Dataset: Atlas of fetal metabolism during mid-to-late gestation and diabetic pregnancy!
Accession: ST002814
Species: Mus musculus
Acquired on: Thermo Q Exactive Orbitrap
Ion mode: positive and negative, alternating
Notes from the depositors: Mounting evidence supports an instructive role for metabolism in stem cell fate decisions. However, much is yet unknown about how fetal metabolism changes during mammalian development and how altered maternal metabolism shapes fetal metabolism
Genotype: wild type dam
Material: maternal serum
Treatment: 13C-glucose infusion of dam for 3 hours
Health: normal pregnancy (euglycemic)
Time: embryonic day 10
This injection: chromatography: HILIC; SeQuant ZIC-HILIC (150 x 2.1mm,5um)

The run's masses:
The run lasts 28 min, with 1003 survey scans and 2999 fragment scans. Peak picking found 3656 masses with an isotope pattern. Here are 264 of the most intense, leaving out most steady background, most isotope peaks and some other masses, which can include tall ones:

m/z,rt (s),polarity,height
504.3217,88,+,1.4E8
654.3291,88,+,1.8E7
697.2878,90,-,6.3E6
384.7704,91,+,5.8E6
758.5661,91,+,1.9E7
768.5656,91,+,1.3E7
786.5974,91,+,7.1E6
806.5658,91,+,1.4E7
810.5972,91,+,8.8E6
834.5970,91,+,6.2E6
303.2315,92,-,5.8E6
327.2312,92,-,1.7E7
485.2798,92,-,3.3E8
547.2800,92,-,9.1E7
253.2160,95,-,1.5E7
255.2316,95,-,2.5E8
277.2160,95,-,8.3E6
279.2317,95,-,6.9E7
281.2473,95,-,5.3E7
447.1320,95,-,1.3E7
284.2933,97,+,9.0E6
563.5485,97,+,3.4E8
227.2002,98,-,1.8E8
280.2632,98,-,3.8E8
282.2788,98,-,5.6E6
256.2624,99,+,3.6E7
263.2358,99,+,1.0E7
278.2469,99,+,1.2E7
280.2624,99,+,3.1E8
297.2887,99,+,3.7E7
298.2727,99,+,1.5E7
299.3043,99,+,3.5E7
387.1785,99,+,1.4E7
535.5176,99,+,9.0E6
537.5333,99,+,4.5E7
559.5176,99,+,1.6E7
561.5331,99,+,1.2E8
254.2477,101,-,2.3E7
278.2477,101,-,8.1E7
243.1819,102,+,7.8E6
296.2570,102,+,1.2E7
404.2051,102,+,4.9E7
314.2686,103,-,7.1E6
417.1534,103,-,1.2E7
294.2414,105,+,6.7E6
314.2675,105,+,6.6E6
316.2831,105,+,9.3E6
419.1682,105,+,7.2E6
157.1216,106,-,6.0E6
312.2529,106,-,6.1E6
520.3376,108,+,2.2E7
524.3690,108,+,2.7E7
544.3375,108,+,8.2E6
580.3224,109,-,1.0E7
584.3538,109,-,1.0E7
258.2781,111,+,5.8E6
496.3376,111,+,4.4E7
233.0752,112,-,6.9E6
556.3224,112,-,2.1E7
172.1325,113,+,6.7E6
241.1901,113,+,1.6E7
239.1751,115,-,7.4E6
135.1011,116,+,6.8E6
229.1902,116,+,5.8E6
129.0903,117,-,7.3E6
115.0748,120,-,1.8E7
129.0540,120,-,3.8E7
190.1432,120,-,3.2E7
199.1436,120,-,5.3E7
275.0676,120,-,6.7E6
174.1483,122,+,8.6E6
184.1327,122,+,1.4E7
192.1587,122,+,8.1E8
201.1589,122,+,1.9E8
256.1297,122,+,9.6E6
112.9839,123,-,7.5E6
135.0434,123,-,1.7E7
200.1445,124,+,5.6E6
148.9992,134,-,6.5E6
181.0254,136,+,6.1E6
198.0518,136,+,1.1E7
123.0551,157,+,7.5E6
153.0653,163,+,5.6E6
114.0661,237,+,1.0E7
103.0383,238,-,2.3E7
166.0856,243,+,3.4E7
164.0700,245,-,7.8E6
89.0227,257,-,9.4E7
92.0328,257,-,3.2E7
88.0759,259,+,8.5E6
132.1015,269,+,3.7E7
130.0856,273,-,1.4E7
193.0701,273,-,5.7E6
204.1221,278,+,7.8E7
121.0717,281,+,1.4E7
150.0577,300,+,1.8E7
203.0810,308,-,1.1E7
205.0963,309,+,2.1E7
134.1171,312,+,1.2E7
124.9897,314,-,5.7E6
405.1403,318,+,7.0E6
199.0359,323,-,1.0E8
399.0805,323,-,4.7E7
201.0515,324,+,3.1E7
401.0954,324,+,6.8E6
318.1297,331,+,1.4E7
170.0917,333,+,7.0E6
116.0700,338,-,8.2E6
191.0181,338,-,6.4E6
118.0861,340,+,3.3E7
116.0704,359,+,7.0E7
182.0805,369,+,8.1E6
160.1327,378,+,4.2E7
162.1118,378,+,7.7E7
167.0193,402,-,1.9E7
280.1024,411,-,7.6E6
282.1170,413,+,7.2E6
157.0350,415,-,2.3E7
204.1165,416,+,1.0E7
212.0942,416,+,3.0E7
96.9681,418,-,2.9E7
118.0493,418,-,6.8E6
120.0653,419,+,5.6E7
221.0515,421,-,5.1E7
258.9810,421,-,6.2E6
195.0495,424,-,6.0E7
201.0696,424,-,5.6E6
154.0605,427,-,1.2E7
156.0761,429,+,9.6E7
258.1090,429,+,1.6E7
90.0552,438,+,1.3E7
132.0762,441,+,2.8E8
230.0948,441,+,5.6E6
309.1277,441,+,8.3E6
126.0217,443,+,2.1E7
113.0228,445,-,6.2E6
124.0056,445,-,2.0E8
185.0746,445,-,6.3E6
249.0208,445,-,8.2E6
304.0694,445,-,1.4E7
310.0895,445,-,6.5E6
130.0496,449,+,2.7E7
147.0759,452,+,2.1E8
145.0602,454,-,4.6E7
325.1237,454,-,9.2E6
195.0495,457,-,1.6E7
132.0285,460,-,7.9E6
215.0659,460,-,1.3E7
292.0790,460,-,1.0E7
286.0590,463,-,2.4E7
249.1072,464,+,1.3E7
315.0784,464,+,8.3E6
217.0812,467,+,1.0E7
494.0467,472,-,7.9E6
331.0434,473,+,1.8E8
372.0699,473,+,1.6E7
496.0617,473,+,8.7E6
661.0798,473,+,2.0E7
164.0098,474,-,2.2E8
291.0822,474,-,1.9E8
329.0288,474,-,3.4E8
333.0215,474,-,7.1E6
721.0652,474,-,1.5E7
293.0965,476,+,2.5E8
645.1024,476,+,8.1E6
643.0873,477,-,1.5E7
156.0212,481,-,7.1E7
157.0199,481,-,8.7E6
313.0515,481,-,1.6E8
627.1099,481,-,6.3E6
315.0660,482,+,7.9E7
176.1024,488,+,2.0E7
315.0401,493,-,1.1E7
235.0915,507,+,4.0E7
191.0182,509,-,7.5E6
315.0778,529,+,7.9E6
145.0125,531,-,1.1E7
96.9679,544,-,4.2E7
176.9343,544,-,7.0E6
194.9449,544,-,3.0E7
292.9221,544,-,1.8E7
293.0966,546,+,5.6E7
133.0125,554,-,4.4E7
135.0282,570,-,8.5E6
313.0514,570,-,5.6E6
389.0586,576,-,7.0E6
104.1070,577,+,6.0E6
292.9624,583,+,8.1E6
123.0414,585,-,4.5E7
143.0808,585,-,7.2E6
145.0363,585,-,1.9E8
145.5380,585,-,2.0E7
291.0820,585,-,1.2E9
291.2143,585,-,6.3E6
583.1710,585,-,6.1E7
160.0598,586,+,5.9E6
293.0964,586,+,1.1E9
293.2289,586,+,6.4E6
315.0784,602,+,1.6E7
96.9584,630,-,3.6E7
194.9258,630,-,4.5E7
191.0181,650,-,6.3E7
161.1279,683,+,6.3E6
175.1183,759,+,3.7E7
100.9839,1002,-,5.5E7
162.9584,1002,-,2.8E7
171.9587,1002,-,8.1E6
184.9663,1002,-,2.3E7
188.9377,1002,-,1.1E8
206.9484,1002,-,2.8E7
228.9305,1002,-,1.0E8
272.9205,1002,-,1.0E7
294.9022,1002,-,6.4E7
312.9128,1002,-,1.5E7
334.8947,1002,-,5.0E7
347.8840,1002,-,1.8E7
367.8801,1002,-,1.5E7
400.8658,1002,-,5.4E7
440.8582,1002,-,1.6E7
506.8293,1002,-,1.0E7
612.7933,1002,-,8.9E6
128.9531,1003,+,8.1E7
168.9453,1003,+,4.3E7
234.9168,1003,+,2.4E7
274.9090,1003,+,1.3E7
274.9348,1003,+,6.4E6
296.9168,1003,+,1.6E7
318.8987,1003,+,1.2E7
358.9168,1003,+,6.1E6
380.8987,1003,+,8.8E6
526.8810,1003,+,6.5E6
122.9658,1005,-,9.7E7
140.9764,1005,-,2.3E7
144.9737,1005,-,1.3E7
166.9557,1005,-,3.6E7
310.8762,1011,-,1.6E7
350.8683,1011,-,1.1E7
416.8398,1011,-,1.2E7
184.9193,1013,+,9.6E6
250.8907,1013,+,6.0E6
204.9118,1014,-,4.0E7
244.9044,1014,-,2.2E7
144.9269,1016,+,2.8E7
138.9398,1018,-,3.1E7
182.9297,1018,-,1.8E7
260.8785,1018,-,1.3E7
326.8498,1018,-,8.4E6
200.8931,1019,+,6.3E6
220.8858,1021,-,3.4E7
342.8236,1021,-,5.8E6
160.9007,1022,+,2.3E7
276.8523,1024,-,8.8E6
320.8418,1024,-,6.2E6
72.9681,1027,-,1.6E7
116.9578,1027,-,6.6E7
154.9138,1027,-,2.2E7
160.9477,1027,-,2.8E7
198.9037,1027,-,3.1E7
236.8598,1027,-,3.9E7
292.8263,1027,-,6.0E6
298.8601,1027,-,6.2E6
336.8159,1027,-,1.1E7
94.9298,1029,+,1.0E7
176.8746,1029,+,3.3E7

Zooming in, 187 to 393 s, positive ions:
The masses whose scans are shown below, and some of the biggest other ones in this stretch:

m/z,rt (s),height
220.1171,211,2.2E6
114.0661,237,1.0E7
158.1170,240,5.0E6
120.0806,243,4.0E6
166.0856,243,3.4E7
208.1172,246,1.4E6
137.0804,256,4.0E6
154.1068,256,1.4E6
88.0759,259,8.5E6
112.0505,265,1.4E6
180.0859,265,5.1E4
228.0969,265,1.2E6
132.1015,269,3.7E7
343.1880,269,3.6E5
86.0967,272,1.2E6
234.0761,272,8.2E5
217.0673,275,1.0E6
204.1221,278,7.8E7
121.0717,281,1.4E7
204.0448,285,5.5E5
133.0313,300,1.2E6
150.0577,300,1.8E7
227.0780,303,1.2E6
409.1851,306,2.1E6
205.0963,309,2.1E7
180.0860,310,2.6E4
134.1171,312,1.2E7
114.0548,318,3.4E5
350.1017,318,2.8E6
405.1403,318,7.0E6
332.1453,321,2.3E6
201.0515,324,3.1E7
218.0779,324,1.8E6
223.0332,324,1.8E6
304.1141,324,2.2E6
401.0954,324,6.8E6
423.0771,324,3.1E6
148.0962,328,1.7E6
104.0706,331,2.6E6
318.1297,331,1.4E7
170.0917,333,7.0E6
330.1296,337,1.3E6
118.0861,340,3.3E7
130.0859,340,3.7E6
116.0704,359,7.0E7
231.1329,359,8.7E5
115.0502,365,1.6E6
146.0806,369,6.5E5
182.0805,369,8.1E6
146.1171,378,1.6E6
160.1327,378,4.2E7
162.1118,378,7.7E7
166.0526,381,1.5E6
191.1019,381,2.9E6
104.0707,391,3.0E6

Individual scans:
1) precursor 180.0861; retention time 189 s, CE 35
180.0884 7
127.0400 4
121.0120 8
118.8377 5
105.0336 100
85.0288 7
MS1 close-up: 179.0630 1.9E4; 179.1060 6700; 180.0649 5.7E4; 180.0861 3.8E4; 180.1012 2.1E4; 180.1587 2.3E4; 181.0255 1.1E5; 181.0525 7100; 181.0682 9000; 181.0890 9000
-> No confident formula. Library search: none. The spectrum may be mixed.

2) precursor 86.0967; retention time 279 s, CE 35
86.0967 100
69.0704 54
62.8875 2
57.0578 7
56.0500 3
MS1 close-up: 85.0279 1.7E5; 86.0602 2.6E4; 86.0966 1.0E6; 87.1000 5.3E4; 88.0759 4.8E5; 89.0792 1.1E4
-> C5H12N+; most likely C5H11N as [M+H]+. No structure assigned.
Peak formulas, by exact mass: 56.0500: C3H6N+ (C2H6 lost); 69.0704: C5H9+ (NH3 lost); 86.0967: precursor

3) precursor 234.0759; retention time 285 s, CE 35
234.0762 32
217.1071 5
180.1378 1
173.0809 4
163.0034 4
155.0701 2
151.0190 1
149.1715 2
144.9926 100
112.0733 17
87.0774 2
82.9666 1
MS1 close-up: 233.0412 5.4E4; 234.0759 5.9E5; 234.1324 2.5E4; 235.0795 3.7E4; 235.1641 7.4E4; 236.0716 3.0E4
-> Tentatively C[N+](C)(CCO)CCCS(=O)(=O)[O-] (C7H17NO4S, [M+Na]+). Likely class: Organic sulfonic acids and derivatives.
Peak formulas, by exact mass: 112.0733: C4H11NNaO+; 144.9926: C3H6NaO3S+ (C4H11NO lost); 234.0762: precursor
Chance of each structure for C7H17NO4S [M+Na]+: 0.58 C[N+](C)(CCO)CCCS(=O)(=O)[O-]; 0.42 other

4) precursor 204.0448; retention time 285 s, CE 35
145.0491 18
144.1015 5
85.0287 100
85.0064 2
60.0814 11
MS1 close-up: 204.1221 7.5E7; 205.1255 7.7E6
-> By mass alone: 85.0287 C4H5O2+. Candidate ion formulas, none certain: C11H7FNO2+ 0.12. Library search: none. The spectrum may be mixed.

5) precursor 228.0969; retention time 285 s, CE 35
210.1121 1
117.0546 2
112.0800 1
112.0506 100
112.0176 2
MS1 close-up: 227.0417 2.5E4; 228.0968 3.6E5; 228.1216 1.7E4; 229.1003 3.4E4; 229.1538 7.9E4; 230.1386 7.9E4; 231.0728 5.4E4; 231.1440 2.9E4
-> Likely Deoxycytidine, N=c1ccn(C2CC(O)C(CO)O2)c(O)n1 (C9H13N3O4, [M+H]+).
Peak formulas, by exact mass: 112.0506: C4H6N3O+
Chance of each structure for C9H13N3O4 [M+H]+: 0.78 Deoxycytidine, N=c1ccn(C2CC(O)C(CO)O2)c(O)n1; 0.22 other

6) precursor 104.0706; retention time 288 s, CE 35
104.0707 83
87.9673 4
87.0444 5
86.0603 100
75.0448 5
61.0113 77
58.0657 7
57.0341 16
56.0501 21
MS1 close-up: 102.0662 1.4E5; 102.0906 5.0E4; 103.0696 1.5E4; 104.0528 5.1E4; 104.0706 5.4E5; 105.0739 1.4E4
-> Tentatively 3-aminoisobutanoic acid, CC(CN)C(=O)O (C4H9NO2, [M+H]+).
Peak formulas, by exact mass: 56.0501: C3H6N+ (CH4O2 lost); 57.0341: C3H5O+ (CH5NO lost); 58.0657: C3H8N+ (CH2O2 lost); 75.0448: C3H7O2+ (CH3N lost); 86.0603: C4H8NO+ (H2O lost); 87.0444: C4H7O2+ (NH3 lost); 104.0707: precursor
Chance of each structure for C4H9NO2 [M+H]+: 0.61 3-aminoisobutanoic acid, CC(CN)C(=O)O; 0.39 other

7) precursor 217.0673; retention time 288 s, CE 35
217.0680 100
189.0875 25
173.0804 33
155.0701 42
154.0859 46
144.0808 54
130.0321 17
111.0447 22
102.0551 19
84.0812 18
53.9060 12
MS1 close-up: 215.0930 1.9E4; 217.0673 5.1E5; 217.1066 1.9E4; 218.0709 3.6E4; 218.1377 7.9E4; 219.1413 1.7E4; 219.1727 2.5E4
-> By mass alone: 144.0808 C10H10N+. No confident formula. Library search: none.

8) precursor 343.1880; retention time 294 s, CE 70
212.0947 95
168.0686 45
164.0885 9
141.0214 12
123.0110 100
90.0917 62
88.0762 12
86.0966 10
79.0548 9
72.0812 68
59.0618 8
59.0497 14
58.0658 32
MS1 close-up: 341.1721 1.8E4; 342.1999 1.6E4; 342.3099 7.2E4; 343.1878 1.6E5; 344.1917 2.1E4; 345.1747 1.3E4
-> By mass alone: 90.0917 C4H12NO+, 88.0762 C4H10NO+, 86.0966 C5H12N+, 79.0548 C6H7+, 72.0812 C4H10N+, 59.0497 C3H7O+, 58.0658 C3H8N+. Candidate ion formulas, none certain: C15H28N4O3P+ 0.34. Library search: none.

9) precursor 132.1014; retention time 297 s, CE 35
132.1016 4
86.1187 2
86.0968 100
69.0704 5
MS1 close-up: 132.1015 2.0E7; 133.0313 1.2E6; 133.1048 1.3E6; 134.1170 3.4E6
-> C6H14NO2+; most likely C6H13NO2 as [M+H]+. No structure assigned.
Peak formulas, by exact mass: 69.0704: C5H9+ (CH5NO2 lost); 86.0968: C5H12N+ (CH2O2 lost); 132.1016: precursor
Chance of each structure for C6H13NO2 [M+H]+: 0.32 Leucine, CC(C)CC(N)C(=O)O; 0.07 Isoleucine, CCC(C)C(N)C(=O)O; 0.03 Norleucine, CCCCC(N)C(=O)O; 0.58 other

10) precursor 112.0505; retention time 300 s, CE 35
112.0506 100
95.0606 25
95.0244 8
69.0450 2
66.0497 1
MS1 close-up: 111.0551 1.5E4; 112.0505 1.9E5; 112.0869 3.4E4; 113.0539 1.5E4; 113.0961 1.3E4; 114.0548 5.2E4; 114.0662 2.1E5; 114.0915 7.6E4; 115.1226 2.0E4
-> This mass peaks at the same time as that of scan 5, which has this ion among its fragments, so it may be a piece formed before the scan. Going by this scan only: Composition C4H6N3O+; not identified further.

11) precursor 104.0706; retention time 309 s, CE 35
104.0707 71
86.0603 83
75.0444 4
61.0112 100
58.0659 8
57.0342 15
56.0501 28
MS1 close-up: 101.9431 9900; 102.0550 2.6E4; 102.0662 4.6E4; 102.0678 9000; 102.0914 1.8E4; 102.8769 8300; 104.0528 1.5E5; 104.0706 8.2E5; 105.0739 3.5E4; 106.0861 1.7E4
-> Composition C4H10NO2+; not identified further.
Peak formulas, by exact mass: 56.0501: C3H6N+ (CH4O2 lost); 57.0342: C3H5O+ (CH5NO lost); 58.0659: C3H8N+ (CH2O2 lost); 86.0603: C4H8NO+ (H2O lost); 104.0707: precursor

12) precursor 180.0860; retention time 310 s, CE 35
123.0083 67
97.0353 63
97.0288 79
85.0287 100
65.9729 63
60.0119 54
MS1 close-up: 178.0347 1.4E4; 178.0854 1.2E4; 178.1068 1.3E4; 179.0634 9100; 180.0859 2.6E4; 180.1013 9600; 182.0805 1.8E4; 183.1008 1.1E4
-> Tentative composition C6H14NO5+.

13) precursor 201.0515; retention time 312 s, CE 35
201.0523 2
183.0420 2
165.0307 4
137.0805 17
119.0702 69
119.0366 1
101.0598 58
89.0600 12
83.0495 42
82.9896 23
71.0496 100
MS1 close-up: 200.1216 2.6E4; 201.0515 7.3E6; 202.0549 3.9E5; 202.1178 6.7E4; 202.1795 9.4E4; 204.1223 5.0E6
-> Likely OCC(CO)(CO)COP(O)O (C5H13O6P, [M+H]+).
Peak formulas, by exact mass: 71.0496: C4H7O+; 82.9896: H4O3P+; 83.0495: C5H7O+; 89.0600: C4H9O2+; 101.0598: C5H9O2+; 119.0702: C5H11O3+ (H3O3P lost); 165.0307: C5H10O4P+ (2 H2O lost); 201.0523: precursor
Chance of each structure for C5H13O6P [M+H]+: 0.72 OCC(CO)(CO)COP(O)O; 0.28 other

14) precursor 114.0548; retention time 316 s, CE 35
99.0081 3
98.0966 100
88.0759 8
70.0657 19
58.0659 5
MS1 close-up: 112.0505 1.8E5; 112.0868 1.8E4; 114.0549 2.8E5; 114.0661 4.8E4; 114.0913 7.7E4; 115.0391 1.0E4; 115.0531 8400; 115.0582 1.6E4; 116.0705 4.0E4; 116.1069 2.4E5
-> Tentative composition C5H8NO2+. May be an in-source fragment. Much of the strong signal is not assigned to this ion.

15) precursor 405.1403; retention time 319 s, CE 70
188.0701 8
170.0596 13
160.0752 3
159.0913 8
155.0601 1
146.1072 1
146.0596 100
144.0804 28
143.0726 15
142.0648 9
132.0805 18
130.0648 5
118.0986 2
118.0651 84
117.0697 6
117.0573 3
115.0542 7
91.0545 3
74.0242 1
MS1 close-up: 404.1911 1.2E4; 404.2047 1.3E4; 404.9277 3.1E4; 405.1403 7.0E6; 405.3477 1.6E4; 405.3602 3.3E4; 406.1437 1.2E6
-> Candidate ion formulas, none certain: C21H22N2NaO5+ 0.80. Top candidate: [M+Na]+ of C21H22N2O5. Under C21H22N2NaO5+: peaks explained: 188.0701 C11H10NO2+, 170.0596 C11H8NO+, 159.0913 C10H11N2+, 146.0596 C9H8NO+, 144.0804 C10H10N+, 142.0648 C10H8N+, 132.0805 C9H10N+, 130.0648 C9H8N+, 118.0651 C8H8N+, 117.0697 C9H9+, 115.0542 C9H7+. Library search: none.

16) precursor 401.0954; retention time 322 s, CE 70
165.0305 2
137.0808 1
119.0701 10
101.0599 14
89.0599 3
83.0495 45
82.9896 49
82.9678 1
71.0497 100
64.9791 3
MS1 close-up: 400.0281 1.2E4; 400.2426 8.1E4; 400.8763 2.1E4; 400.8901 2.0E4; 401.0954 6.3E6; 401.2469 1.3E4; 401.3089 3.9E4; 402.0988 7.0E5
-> Comes out with scan 13, and the two masses fit one molecule, C5H13O6P, as [M+H]+ there and [2M+H]+ here. Tentatively OCC(CO)(CO)COP(O)O (C5H13O6P, [2M+H]+). Another ion of the same compound would help confirm this.
Peak formulas, by exact mass: 71.0497: C4H7O+; 82.9896: H4O3P+; 83.0495: C5H7O+; 101.0599: C5H9O2+; 119.0701: C5H11O3+

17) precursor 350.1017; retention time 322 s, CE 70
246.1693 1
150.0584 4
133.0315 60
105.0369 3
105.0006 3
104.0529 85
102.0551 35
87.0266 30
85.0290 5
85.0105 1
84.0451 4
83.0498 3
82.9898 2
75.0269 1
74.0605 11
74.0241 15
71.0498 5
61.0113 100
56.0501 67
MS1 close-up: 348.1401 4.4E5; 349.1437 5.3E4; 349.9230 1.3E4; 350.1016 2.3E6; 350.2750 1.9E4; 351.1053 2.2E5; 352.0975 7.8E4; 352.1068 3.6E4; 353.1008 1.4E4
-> By mass alone: 102.0551 C4H8NO2+, 85.0290 C4H5O2+, 74.0605 C3H8NO+, 74.0241 C2H4NO2+, 71.0498 C4H7O+, 56.0501 C3H6N+. Candidate ion formulas, none certain: C15H21NNaO5S+ 0.11; C10H25NO8PS+ 0.09. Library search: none.

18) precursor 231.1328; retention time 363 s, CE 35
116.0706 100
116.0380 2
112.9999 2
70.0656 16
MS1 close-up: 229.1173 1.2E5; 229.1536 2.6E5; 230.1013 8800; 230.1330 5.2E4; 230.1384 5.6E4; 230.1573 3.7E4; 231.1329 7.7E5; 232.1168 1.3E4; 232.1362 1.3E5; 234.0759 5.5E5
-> Composition C10H19N2O4+; not identified further. Likely class: Carboxylic acids and derivatives.
Peak formulas, by exact mass: 70.0656: C4H8N+; 116.0706: C5H10NO2+

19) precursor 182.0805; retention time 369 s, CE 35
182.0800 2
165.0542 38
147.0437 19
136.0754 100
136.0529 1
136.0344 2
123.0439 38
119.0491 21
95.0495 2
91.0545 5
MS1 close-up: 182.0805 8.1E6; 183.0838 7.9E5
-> Level 2: Tyrosine | C9H11NO3 | [M+H]+ | NC(Cc1ccc(O)cc1)C(=O)O A positional isomer or stereoisomer could give the same spectrum. Compound class: Carboxylic acids and derivatives.
Peak formulas, by exact mass: 91.0545: C7H7+ (C2H5NO3 lost); 95.0495: C6H7O+ (C3H5NO2 lost); 119.0491: C8H7O+ (CH5NO2 lost); 123.0439: C7H7O2+ (C2H5NO lost); 136.0754: C8H10NO+ (CH2O2 lost); 147.0437: C9H7O2+ (H2O + NH3 lost); 165.0542: C9H9O3+ (NH3 lost); 182.0800: precursor

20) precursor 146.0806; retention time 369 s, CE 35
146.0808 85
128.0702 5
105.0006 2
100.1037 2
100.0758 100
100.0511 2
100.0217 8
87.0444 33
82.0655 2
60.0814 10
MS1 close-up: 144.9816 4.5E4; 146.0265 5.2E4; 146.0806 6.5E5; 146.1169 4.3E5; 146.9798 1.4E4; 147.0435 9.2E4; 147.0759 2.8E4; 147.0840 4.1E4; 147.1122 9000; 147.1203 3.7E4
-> C6H12NO3+; most likely C6H11NO3 as [M+H]+. No structure assigned. Likely class: Carboxylic acids and derivatives.
Peak formulas, by exact mass: 60.0814: C3H10N+ (C3H2O3 lost); 87.0444: C4H7O2+ (C2H5NO lost); 100.0758: C5H10NO+ (CH2O2 lost); 128.0702: C6H10NO2+ (H2O lost); 146.0808: precursor
Chance of each structure for C6H11NO3 [M+H]+: 0.11 CN1CC(O)CC1C(=O)O; 0.03 O=C(O)C1CCC(O)CN1; 0.86 other

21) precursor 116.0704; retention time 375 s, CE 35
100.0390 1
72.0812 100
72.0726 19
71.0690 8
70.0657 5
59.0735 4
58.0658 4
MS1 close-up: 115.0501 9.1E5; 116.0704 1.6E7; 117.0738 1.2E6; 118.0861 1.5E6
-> [M+H]+ of C5H9NO2; a weak lead is Proline, O=C(O)C1CCCN1 or something close to it.
Peak formulas, by exact mass: 70.0657: C4H8N+ (CH2O2 lost); 72.0812: C4H10N+ (CO2 lost)
Chance of each structure for C5H9NO2 [M+H]+: 0.30 Proline, O=C(O)C1CCCN1; 0.70 other

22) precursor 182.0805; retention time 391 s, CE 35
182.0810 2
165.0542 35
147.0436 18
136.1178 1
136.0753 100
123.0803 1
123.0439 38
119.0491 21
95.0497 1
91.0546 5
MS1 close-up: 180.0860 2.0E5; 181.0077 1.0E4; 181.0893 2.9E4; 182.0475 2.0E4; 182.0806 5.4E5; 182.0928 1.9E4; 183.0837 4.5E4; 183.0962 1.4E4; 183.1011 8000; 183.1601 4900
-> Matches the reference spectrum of Tyrosine. Formula C9H11NO3, ion [M+H]+, structure NC(Cc1ccc(O)cc1)C(=O)O. Isomers are not excluded.
Peak formulas, by exact mass: 91.0546: C7H7+ (C2H5NO3 lost); 95.0497: C6H7O+ (C3H5NO2 lost); 119.0491: C8H7O+ (CH5NO2 lost); 123.0439: C7H7O2+ (C2H5NO lost); 136.0753: C8H10NO+ (CH2O2 lost); 147.0436: C9H7O2+ (H2O + NH3 lost); 165.0542: C9H9O3+ (NH3 lost); 182.0810: precursor

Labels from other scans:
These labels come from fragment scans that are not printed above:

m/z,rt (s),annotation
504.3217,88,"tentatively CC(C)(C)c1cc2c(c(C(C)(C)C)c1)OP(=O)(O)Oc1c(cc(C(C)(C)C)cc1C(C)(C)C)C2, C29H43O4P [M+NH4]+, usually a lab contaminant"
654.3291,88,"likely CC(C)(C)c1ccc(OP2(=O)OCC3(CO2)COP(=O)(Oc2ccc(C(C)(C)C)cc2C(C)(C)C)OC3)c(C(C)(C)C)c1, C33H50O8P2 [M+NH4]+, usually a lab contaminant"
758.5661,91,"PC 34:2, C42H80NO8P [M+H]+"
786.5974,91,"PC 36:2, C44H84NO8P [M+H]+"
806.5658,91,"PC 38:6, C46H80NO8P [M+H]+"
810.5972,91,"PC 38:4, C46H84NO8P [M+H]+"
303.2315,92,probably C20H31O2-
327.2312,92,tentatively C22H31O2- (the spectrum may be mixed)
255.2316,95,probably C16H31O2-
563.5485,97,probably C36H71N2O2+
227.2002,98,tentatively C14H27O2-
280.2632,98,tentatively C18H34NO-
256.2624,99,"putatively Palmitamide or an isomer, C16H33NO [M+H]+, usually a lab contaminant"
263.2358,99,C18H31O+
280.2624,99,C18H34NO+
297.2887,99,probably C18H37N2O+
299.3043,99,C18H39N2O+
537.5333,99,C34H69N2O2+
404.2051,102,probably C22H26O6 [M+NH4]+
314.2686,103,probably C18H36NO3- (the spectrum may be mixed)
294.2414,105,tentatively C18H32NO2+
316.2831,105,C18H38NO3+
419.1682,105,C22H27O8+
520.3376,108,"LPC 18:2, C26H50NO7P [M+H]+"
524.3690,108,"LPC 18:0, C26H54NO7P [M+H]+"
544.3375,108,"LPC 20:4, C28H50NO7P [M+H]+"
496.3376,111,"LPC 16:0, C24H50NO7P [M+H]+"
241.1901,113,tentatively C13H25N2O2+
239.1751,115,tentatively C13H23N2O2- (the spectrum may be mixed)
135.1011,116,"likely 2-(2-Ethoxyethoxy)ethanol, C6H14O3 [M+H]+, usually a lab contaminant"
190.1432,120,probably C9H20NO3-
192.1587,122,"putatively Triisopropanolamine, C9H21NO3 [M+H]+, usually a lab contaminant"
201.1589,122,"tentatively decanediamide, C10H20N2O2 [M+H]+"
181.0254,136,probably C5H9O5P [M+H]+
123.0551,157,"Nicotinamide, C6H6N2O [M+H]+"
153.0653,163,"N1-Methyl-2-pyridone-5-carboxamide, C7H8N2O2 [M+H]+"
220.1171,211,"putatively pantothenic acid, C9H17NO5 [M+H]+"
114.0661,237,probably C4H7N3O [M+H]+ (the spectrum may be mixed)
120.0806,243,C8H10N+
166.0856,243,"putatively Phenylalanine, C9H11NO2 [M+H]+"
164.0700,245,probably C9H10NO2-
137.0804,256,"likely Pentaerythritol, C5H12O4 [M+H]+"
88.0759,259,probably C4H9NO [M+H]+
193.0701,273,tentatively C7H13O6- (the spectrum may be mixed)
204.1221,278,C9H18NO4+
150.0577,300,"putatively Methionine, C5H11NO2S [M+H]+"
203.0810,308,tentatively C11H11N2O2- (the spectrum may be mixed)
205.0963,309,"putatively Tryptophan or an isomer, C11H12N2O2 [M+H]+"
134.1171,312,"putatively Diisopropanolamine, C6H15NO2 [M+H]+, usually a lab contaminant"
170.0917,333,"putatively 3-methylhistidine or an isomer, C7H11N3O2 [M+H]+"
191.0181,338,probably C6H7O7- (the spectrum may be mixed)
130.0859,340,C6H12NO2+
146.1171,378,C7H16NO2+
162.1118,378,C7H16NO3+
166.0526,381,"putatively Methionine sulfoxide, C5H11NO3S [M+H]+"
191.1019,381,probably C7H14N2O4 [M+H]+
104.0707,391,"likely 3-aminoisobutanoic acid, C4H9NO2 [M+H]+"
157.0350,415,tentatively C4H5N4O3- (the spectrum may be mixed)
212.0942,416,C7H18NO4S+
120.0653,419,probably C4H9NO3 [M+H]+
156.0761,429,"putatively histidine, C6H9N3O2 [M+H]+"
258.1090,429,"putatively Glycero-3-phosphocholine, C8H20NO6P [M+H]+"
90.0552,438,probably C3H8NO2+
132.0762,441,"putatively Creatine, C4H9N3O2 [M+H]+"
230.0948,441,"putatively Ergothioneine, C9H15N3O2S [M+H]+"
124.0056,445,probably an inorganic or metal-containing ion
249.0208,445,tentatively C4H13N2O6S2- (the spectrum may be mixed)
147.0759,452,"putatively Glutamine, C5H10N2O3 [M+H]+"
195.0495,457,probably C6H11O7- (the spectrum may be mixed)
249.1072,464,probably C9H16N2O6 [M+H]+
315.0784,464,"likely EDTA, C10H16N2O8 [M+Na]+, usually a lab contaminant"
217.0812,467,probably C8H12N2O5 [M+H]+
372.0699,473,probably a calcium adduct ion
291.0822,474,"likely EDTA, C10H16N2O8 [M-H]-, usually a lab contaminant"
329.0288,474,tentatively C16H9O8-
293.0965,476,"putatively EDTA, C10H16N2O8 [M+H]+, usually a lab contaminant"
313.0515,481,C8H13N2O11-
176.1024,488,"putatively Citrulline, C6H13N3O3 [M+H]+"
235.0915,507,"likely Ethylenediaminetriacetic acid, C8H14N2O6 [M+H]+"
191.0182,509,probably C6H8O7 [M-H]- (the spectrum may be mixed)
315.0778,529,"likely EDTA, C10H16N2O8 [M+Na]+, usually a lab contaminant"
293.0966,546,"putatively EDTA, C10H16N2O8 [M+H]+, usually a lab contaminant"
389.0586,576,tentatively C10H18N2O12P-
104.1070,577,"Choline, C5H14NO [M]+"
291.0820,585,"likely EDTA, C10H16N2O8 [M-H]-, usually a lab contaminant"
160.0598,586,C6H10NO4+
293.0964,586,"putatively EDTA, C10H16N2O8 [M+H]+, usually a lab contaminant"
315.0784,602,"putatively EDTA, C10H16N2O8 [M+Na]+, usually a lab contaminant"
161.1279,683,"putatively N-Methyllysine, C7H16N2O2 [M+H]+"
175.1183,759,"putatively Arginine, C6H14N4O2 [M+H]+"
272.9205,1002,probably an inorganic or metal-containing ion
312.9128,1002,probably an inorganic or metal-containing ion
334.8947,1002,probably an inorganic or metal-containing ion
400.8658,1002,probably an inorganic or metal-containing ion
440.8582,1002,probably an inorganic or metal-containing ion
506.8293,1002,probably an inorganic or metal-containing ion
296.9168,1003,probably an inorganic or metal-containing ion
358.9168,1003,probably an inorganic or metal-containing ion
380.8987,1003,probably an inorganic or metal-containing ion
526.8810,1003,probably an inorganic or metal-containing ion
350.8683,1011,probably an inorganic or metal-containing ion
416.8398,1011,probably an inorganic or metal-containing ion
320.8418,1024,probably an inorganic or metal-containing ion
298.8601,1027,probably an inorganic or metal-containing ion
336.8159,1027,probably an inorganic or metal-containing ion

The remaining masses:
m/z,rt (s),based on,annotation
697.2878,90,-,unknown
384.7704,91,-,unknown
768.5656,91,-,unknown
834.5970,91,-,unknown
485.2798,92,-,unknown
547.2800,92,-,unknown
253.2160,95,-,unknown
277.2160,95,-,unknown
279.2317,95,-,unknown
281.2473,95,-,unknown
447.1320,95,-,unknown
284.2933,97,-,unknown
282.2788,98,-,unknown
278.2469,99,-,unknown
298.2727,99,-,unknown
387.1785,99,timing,probably [M+H]+ of the molecule that gives 404.2051 (C22H26O6)
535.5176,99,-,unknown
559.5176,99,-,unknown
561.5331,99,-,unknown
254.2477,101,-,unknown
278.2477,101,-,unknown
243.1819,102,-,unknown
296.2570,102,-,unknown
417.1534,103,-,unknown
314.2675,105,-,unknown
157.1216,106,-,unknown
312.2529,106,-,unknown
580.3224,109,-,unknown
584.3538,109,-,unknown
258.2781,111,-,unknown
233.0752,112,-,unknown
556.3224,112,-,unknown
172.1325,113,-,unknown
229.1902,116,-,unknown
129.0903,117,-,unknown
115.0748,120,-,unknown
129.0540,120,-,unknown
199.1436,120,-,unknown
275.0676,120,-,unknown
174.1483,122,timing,"probably [M+H-H2O]+ of the molecule that gives 192.1587 (putatively Triisopropanolamine), usually a lab contaminant"
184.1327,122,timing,probably [M+H-NH3]+ of the molecule that gives 201.1589 (tentatively decanediamide)
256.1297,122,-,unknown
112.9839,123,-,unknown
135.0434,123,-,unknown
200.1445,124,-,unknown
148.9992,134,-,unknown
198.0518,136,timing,probably [M+NH4]+ of the molecule that gives 181.0254 (C5H9O5P)
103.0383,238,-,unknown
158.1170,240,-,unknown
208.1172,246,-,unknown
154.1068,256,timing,probably [M+NH4]+ of the molecule that gives 137.0804 (likely Pentaerythritol)
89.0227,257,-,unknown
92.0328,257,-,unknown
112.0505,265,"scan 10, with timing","C4H6N3O+, probably an in-source fragment of the molecule that gives 228.0969 (likely Deoxycytidine)"
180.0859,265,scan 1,unknown
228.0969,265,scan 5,"likely Deoxycytidine, C9H13N3O4 [M+H]+"
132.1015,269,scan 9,probably C6H13NO2 [M+H]+
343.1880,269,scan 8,unknown
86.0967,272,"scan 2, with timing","C5H12N+, probably an in-source fragment of the molecule that gives 132.1015 (C6H13NO2)"
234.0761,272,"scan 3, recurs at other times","tentatively C[N+](C)(CCO)CCCS(=O)(=O)[O-], C7H17NO4S [M+Na]+, usually a lab contaminant (perhaps background, or a peak's tail)"
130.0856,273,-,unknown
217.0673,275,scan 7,unknown
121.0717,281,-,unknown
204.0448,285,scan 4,unknown
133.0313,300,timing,probably [M+H-NH3]+ of the molecule that gives 150.0577 (putatively Methionine)
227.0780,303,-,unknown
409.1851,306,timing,probably [2M+H]+ of the molecule that gives 205.0963 (putatively Tryptophan or an isomer)
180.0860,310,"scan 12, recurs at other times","tentatively C6H14NO5+ (perhaps background, or a peak's tail)"
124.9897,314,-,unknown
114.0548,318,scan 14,tentatively C5H8NO2+ (the spectrum may be mixed)
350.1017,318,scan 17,unknown
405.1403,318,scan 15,unknown
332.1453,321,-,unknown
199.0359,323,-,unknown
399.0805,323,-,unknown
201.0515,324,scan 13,"likely OCC(CO)(CO)COP(O)O, C5H13O6P [M+H]+, usually a lab contaminant"
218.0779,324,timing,"probably [M+NH4]+ of the molecule that gives 201.0515 (likely OCC(CO)(CO)COP(O)O), usually a lab contaminant"
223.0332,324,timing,"probably [M+Na]+ of the molecule that gives 201.0515 (likely OCC(CO)(CO)COP(O)O), usually a lab contaminant"
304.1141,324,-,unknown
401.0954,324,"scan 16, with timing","probably [2M+H]+ of the molecule that gives 201.0515 (likely OCC(CO)(CO)COP(O)O), usually a lab contaminant"
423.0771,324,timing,"probably [2M+Na]+ of the molecule that gives 201.0515 (likely OCC(CO)(CO)COP(O)O), usually a lab contaminant"
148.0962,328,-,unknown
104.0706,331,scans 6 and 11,"tentatively 3-aminoisobutanoic acid, C4H9NO2 [M+H]+"
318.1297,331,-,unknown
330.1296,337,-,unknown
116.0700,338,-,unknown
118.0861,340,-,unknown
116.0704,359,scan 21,"tentatively Proline or an isomer, C5H9NO2 [M+H]+"
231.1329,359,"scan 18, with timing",probably [2M+H]+ of the molecule that gives 116.0704 (tentatively Proline or an isomer)
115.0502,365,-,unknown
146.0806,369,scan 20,probably C6H11NO3 [M+H]+
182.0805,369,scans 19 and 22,"putatively Tyrosine, C9H11NO3 [M+H]+"
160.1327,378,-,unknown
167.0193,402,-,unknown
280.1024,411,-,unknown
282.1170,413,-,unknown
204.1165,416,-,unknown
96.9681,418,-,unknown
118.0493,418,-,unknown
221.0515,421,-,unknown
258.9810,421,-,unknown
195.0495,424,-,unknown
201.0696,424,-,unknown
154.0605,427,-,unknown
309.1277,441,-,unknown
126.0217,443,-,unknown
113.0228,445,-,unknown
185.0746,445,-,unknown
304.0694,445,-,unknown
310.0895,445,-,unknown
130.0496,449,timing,probably [M+H-NH3]+ of the molecule that gives 147.0759 (putatively Glutamine)
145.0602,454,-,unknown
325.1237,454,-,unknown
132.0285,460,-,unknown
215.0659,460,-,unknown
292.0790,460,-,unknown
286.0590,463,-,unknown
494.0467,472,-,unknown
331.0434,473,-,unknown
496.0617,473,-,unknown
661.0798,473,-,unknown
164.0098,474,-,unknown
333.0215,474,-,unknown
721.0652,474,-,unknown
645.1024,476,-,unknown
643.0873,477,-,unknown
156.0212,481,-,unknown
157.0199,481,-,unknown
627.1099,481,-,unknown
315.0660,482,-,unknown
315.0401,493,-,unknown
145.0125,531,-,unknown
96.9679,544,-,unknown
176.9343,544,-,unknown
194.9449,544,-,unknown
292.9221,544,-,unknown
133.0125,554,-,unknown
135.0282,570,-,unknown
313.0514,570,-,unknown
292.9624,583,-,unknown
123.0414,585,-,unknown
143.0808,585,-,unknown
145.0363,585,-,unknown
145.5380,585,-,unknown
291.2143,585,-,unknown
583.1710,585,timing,"probably [2M-H]- of the molecule that gives 291.0820 (likely EDTA), usually a lab contaminant"
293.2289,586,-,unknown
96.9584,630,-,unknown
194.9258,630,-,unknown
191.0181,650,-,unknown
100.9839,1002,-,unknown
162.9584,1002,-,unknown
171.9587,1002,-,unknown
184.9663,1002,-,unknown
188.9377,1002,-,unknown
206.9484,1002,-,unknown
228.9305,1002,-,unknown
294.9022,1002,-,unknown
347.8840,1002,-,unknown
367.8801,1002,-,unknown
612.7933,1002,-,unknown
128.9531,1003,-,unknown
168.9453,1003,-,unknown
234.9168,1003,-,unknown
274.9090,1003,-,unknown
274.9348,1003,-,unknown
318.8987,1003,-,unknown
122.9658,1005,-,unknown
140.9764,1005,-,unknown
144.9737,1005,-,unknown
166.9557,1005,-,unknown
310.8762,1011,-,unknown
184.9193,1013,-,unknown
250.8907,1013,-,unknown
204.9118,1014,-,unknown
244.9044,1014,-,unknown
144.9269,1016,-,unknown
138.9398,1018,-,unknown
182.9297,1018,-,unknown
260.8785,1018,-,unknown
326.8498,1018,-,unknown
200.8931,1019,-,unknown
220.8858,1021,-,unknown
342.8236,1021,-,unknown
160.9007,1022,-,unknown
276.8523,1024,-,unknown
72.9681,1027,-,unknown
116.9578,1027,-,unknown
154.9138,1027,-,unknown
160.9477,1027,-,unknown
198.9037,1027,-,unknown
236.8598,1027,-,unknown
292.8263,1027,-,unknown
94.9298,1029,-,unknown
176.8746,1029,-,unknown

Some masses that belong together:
- At 102 s, 2 masses probably come from one molecule, C22H26O6: 404.2051 [M+NH4]+ and 387.1785 [M+H]+.
- At 122 s, 2 masses probably come from one molecule, putatively Triisopropanolamine (C9H21NO3), usually a lab contaminant: 192.1587 [M+H]+ and 174.1483 [M+H-H2O]+.
- At 122 s, 2 masses probably come from one molecule, tentatively decanediamide (C10H20N2O2): 201.1589 [M+H]+ and 184.1327 [M+H-NH3]+.
- At 136 s, 2 masses probably come from one molecule, C5H9O5P: 181.0254 [M+H]+ and 198.0518 [M+NH4]+.
- At 256 s, 2 masses probably come from one molecule, likely Pentaerythritol (C5H12O4): 137.0804 [M+H]+ and 154.1068 [M+NH4]+.
- At 265 s, 2 masses probably come from one molecule, likely Deoxycytidine (C9H13N3O4): 228.0969 [M+H]+ and 112.0505 fragment.
- At 269 s, 2 masses probably come from one molecule, C6H13NO2: 132.1015 [M+H]+ and 86.0967 fragment.
- At 300 s, 2 masses probably come from one molecule, putatively Methionine (C5H11NO2S): 150.0577 [M+H]+ and 133.0313 [M+H-NH3]+.
- At 309 s, 2 masses probably come from one molecule, putatively Tryptophan or an isomer (C11H12N2O2): 205.0963 [M+H]+ and 409.1851 [2M+H]+.
- At 324 s, 5 masses probably come from one molecule, likely OCC(CO)(CO)COP(O)O (C5H13O6P), usually a lab contaminant: 201.0515 [M+H]+, 223.0332 [M+Na]+, 218.0779 [M+NH4]+, 401.0954 [2M+H]+ and 423.0771 [2M+Na]+.
- At 359 s, 2 masses probably come from one molecule, tentatively Proline or an isomer (C5H9NO2): 116.0704 [M+H]+ and 231.1329 [2M+H]+.
- At 452 s, 2 masses probably come from one molecule, putatively Glutamine (C5H10N2O3): 147.0759 [M+H]+ and 130.0496 [M+H-NH3]+.
- At 585 s, 2 masses probably come from one molecule, likely EDTA (C10H16N2O8), usually a lab contaminant: 291.0820 [M-H]- and 583.1710 [2M-H]-.